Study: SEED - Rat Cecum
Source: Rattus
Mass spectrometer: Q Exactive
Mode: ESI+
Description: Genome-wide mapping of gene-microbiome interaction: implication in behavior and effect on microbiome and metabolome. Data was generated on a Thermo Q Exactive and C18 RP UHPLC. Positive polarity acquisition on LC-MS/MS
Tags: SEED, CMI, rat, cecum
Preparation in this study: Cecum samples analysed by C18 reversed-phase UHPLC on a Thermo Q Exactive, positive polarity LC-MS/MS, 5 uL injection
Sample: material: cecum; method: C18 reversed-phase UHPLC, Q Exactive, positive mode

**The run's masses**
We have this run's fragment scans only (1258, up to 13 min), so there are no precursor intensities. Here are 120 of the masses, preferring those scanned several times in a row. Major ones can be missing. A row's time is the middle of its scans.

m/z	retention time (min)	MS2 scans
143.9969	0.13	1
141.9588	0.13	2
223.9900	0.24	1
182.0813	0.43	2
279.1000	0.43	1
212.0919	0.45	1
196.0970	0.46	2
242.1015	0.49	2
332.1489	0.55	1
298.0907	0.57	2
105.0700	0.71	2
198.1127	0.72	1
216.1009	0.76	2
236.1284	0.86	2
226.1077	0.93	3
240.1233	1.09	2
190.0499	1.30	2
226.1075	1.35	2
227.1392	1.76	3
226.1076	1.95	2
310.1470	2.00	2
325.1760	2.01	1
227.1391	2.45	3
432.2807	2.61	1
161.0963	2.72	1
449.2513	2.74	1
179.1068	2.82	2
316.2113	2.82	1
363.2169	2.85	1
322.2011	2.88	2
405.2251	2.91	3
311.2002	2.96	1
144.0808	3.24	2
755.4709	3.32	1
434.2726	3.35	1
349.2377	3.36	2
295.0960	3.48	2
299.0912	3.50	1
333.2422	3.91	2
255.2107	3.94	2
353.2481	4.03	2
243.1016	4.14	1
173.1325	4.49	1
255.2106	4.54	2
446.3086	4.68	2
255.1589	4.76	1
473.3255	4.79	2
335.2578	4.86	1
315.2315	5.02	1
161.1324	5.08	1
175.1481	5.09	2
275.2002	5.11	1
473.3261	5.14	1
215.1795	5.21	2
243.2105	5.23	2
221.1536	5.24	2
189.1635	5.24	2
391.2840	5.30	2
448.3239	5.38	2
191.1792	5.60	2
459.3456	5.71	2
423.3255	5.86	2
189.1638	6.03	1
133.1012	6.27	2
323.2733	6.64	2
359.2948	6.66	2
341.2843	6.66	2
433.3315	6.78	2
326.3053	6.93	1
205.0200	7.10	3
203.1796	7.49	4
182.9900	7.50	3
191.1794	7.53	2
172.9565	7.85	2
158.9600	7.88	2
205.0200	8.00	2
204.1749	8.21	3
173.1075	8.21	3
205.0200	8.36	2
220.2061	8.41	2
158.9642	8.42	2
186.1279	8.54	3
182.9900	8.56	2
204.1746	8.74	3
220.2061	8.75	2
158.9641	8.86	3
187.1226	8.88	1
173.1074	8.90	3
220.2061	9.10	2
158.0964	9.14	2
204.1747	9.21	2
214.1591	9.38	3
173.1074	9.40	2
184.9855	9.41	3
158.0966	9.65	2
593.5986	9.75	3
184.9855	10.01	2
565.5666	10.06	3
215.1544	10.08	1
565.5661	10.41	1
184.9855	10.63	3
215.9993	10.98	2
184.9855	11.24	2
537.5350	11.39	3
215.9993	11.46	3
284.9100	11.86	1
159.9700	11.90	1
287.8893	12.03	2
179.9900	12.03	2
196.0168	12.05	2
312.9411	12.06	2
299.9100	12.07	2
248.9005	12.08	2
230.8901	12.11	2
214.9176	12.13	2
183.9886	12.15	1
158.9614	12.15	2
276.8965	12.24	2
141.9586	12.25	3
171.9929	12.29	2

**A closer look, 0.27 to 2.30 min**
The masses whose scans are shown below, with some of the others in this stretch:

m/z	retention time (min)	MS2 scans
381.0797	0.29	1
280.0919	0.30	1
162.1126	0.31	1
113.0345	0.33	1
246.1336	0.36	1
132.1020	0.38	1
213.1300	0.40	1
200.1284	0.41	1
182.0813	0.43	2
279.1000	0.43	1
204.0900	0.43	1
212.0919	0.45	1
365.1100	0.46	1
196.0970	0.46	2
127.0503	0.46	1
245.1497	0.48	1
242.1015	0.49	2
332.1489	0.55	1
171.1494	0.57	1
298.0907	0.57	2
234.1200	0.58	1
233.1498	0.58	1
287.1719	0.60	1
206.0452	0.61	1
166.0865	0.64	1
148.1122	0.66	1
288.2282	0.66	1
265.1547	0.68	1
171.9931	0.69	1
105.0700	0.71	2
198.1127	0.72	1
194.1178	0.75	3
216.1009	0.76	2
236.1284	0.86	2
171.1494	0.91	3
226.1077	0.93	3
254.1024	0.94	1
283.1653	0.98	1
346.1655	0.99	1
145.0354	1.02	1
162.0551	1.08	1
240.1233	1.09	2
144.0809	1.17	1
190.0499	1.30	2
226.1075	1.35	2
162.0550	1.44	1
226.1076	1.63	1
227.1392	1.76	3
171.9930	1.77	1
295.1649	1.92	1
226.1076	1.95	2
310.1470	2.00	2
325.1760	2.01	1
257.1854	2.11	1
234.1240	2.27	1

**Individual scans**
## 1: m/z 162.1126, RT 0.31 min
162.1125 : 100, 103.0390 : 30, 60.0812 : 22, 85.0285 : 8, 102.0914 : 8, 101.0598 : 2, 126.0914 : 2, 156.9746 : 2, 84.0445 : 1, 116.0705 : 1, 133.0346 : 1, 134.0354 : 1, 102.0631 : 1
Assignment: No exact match. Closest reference: 5-Aminovaleric acid betaine, C[N+](C)(C)CCCCC(=O)[O-] ([M+H]+ 160.1332), shifted by +1.9793 (+O -CH2). Likely C7H15NO3, observed as [M+H]+. Treat the relationship as a lead only.
Peaks:
162.1125 C7H16NO3+ (precursor)
103.0390 C4H7O3+
101.0598 C5H9O2+
85.0285 C4H5O2+
60.0812 C3H10N+

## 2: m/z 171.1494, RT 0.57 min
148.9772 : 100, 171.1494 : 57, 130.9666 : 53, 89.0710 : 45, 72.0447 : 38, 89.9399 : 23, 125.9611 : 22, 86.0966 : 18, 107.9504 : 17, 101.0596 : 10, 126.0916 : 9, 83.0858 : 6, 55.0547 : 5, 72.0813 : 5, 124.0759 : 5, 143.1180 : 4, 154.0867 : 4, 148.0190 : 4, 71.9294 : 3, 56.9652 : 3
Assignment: Ion formula probably C9H19N2O+. Much of the strong signal is not assigned to this ion.

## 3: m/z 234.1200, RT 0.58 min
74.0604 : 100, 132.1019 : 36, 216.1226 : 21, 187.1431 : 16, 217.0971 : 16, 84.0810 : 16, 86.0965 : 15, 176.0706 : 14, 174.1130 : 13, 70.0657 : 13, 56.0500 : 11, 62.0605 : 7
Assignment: Small ions: 174.1130 C8H16NO3+, 132.1019 C6H14NO2+, 86.0965 C5H12N+, 84.0810 C5H10N+, 74.0604 C3H8NO+, 70.0657 C4H8N+, 62.0605 C2H8NO+, 56.0500 C3H6N+. Possible markers: 84.0810 (lysine or pipecolate immonium).

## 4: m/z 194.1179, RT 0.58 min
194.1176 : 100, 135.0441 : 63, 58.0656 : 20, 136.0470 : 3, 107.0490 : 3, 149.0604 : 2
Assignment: [M]+ of C11H16NO2; best candidate, uncertain: (4-carboxyphenyl)methyl-trimethylazanium, C[N+](C)(C)Cc1ccc(C(=O)O)cc1. Estimated probability 0.57.
Ranked candidates for C11H16NO2 [M]+:
(4-carboxyphenyl)methyl-trimethylazanium, C[N+](C)(C)Cc1ccc(C(=O)O)cc1 57%
(3-carboxyphenyl)methyl-trimethylazanium, C[N+](C)(C)Cc1cccc(C(=O)O)c1 6%
something else 37%
Peaks:
194.1176 C11H16NO2+ (precursor)
135.0441 C8H7O2+
107.0490 C7H7O+
58.0656 C3H8N+

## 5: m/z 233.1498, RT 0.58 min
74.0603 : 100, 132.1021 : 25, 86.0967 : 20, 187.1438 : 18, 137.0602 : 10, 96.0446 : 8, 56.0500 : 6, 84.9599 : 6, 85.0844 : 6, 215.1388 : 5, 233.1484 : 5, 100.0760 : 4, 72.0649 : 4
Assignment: C10H21N2O4+; most likely C10H20N2O4 as [M+H]+. No structure assigned. Estimated probability 0.97.
Peaks:
233.1484 C10H21N2O4+ (precursor)
215.1388 C10H19N2O3+
187.1438 C9H19N2O2+
137.0602 C8H9O2+
132.1021 C6H14NO2+
100.0760 C5H10NO+
96.0446 C5H6NO+
86.0967 C5H12N+
74.0603 C3H8NO+
56.0500 C3H6N+

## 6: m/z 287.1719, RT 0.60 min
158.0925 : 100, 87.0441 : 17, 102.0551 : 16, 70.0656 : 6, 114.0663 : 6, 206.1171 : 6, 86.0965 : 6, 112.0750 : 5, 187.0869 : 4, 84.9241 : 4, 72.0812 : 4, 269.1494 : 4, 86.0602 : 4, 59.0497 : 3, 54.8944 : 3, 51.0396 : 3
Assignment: Ion formula probably C12H23N4O4+. This ion alone may not settle the call. Estimated probability 0.57.
Peaks:
187.0869 C11H11N2O+
158.0925 C6H12N3O2+
114.0663 C4H8N3O+
112.0750 C6H10NO+
102.0551 C4H8NO2+
87.0441 C4H7O2+
86.0965 C5H12N+
72.0812 C4H10N+
70.0656 C4H8N+

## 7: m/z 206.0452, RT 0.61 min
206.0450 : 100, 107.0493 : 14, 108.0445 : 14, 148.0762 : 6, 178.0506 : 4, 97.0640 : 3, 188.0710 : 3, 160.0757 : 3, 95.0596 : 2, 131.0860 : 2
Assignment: C10H8NO4+; most likely C10H7NO4 as [M+H]+. No structure assigned. This scan alone may not settle the call. Estimated probability 0.73.
Ranked candidates for C10H7NO4 [M+H]+:
xanthurenic acid, O=C(O)c1cc(O)c2cccc(O)c2n1 21%
6-hydroxykynurenic acid, O=C(O)c1cc(=O)c2cc(O)ccc2[nH]1 6%
(8-hydroxy-4-oxo-1H-quinolin-2-yl) formate, O=COc1cc(=O)c2cccc(O)c2[nH]1 6%
something else 67%
Peaks:
206.0450 C10H8NO4+ (precursor)
178.0506 C9H8NO3+
108.0445 C6H6NO+
107.0493 C7H7O+

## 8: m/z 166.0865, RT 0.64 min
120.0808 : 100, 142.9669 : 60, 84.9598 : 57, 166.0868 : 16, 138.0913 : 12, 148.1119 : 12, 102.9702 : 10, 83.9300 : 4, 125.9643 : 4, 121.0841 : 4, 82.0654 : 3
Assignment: [M+H]+ of C9H11NO2, probably Phenylalanine, NC(Cc1ccccc1)C(=O)O. Much of the strong signal is not assigned to this ion.

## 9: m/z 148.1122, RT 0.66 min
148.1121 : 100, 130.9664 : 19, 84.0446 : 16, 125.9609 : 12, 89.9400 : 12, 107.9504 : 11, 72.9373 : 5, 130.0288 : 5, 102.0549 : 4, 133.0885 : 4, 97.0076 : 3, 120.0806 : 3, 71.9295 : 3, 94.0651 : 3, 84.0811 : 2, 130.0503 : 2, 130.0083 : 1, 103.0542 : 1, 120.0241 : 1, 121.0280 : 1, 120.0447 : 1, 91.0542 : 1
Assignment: Ion formula probably C10H14N+. This ion alone may not settle the call.

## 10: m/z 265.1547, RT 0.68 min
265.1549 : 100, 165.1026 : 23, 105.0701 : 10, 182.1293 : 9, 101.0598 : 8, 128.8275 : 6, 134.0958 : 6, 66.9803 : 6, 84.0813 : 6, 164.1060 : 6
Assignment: Ion formula probably C14H21N2O3+. Estimated probability 0.57.
Peaks:
265.1549 C14H21N2O3+ (precursor)
165.1026 C9H13N2O+
134.0958 C9H12N+
105.0701 C8H9+
101.0598 C5H9O2+
84.0813 C5H10N+

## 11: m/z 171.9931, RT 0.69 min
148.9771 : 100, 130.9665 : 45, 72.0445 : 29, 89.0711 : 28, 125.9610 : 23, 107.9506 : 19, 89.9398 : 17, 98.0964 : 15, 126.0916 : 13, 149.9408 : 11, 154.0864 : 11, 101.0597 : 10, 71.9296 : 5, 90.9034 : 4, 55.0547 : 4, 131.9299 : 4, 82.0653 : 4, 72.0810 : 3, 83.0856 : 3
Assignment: Reads as inorganic or metal-containing ion. Estimated probability 0.80.

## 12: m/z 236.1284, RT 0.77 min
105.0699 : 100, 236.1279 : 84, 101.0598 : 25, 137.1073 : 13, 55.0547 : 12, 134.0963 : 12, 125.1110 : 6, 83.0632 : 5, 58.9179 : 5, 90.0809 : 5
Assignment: C13H18NO3+; most likely C13H17NO3 as [M+H]+. No structure assigned. Estimated probability 0.71.
Peaks:
236.1279 C13H18NO3+ (precursor)
134.0963 C9H12N+
105.0699 C8H9+
101.0598 C5H9O2+
55.0547 C4H7+

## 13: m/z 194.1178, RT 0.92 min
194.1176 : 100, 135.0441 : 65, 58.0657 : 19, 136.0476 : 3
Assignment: [M]+ of C11H16NO2; best candidate, uncertain: (4-carboxyphenyl)methyl-trimethylazanium, C[N+](C)(C)Cc1ccc(C(=O)O)cc1. Estimated probability 0.58.
Ranked candidates for C11H16NO2 [M]+:
(4-carboxyphenyl)methyl-trimethylazanium, C[N+](C)(C)Cc1ccc(C(=O)O)cc1 58%
(3-carboxyphenyl)methyl-trimethylazanium, C[N+](C)(C)Cc1cccc(C(=O)O)c1 6%
something else 36%
Peaks:
194.1176 C11H16NO2+ (precursor)
135.0441 C8H7O2+
58.0657 C3H8N+

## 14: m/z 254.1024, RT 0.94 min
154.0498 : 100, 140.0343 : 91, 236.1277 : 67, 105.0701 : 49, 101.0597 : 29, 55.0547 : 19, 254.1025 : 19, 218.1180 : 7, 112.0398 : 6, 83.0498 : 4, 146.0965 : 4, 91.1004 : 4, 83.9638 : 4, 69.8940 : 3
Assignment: C12H16NO5+; most likely C12H15NO5 as [M+H]+. No structure assigned. Estimated probability 0.81.
Peaks:
254.1025 C12H16NO5+ (precursor)
154.0498 C7H8NO3+
140.0343 C6H6NO3+
112.0398 C5H6NO2+
105.0701 C8H9+
101.0597 C5H9O2+
83.0498 C5H7O+
55.0547 C4H7+

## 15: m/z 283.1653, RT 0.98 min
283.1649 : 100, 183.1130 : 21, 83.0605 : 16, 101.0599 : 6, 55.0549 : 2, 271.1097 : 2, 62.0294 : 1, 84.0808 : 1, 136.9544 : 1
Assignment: Ion formula probably C14H23N2O4+. Estimated probability 0.62.
Ranked candidates for C14H23N2O4 [M]+:
Cc1n(CCCCC(=O)O)cc[n+]1CCCCC(=O)O (in silico) 16%
something else 84%
Peaks:
283.1649 C14H23N2O4+ (precursor)
183.1130 C9H15N2O2+
101.0599 C5H9O2+
84.0808 C5H10N+
83.0605 C4H7N2+
55.0549 C4H7+

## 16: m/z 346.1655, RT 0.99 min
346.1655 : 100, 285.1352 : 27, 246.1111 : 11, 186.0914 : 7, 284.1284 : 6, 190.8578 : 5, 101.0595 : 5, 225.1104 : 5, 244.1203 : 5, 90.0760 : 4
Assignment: Ion formula probably C19H24NO5+. This scan alone may not settle the call. Estimated probability 0.70.
Ranked candidates for C19H23NO5 [M+H]+:
Tretoquinol, COc1cc(CC2NCCc3cc(O)c(O)cc32)cc(OC)c1OC 12%
something else 88%
Peaks:
346.1655 C19H24NO5+ (precursor)
285.1352 C17H19NO3+•
284.1284 C17H18NO3+
186.0914 C12H12NO+
101.0595 C5H9O2+

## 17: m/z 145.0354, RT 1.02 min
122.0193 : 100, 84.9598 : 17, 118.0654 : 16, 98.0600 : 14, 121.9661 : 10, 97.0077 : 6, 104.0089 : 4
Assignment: No annotation.

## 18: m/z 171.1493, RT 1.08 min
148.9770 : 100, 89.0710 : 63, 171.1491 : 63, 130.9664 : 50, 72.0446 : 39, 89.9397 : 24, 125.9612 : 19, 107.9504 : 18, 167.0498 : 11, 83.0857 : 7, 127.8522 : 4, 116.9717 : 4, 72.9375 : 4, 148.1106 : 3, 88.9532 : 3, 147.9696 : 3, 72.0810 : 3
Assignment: Ion formula probably C9H19N2O+. Much of the strong signal is not assigned to this ion.

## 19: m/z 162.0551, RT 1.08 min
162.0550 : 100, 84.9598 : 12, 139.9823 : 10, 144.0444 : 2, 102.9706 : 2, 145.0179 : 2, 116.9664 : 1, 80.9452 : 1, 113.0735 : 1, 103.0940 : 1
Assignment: Probably not a sample metabolite as such: magnesium adduct ion, MgC3H12N3OS+. Estimated probability 0.56.

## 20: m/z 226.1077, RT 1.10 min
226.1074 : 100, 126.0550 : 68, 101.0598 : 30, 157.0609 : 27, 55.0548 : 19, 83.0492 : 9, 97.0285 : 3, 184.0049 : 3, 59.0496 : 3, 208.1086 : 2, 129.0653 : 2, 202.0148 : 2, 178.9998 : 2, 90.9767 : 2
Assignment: Ion formula probably C11H16NO4+. Estimated probability 0.63.
Ranked candidates for C11H15NO4 [M+H]+:
5-(3-hydroxy-2-methyl-4-oxo-1-pyridinyl)pentanoic acid, Cc1c(O)c(=O)ccn1CCCCC(=O)O 35%
something else 65%
Peaks:
226.1074 C11H16NO4+ (precursor)
126.0550 C6H8NO2+
101.0598 C5H9O2+
97.0285 C5H5O2+
83.0492 C5H7O+
55.0548 C4H7+

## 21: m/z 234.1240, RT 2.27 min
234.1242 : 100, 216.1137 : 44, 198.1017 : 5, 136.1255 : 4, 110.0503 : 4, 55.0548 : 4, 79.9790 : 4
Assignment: C12H16N3O2+; most likely C12H15N3O2 as [M+H]+. No structure assigned. Estimated probability 0.71.
Peaks:
234.1242 C12H16N3O2+ (precursor)
216.1137 C12H14N3O+
198.1017 C12H12N3+
55.0548 C4H7+

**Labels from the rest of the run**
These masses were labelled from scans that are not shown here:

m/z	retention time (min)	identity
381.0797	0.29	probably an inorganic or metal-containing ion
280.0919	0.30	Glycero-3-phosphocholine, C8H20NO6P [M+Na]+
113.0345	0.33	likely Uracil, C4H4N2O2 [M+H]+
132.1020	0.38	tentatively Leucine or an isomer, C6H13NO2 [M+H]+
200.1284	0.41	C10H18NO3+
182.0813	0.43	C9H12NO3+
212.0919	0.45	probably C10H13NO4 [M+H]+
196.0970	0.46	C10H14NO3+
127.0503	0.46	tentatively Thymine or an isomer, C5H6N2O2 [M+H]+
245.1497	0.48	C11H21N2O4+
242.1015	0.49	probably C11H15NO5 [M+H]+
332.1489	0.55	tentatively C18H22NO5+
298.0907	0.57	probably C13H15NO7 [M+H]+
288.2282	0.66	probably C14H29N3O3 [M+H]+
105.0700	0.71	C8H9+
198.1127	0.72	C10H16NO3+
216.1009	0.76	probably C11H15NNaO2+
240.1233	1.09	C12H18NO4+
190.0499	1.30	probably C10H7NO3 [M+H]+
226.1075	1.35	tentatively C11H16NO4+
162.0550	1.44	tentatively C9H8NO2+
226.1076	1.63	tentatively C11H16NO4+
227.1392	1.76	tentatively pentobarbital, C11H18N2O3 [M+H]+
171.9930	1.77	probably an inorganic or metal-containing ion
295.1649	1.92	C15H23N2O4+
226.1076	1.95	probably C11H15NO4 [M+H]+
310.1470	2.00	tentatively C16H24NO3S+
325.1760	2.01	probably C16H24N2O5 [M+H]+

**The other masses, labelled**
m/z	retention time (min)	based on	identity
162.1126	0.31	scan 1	probably C7H15NO3 [M+H]+
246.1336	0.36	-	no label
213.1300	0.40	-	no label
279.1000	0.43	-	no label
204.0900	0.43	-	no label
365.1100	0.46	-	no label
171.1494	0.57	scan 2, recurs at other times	tentatively C9H19N2O+ (the spectrum may be mixed) (perhaps background, or a peak's tail)
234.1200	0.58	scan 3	no label
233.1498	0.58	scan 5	probably C10H20N2O4 [M+H]+
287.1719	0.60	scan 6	tentatively C12H23N4O4+
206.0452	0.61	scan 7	probably C10H7NO4 [M+H]+
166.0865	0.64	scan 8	likely Phenylalanine, C9H11NO2 [M+H]+ (the spectrum may be mixed)
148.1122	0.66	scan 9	tentatively C10H14N+
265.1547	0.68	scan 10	tentatively C14H21N2O3+
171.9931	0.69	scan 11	probably an inorganic or metal-containing ion
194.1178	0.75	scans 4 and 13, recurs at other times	tentatively (4-carboxyphenyl)methyl-trimethylazanium, C11H16NO2 [M]+, usually a lab contaminant (perhaps background, or a peak's tail)
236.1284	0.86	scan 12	probably C13H17NO3 [M+H]+
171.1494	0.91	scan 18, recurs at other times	tentatively C9H19N2O+ (the spectrum may be mixed) (perhaps background, or a peak's tail)
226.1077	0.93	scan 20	tentatively C11H16NO4+
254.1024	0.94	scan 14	probably C12H15NO5 [M+H]+
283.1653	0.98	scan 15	tentatively C14H23N2O4+
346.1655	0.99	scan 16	tentatively C19H24NO5+
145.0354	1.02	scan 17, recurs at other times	no label (perhaps background, or a peak's tail)
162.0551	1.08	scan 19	probably a magnesium adduct ion
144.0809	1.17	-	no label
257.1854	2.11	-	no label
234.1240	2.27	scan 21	probably C12H15N3O2 [M+H]+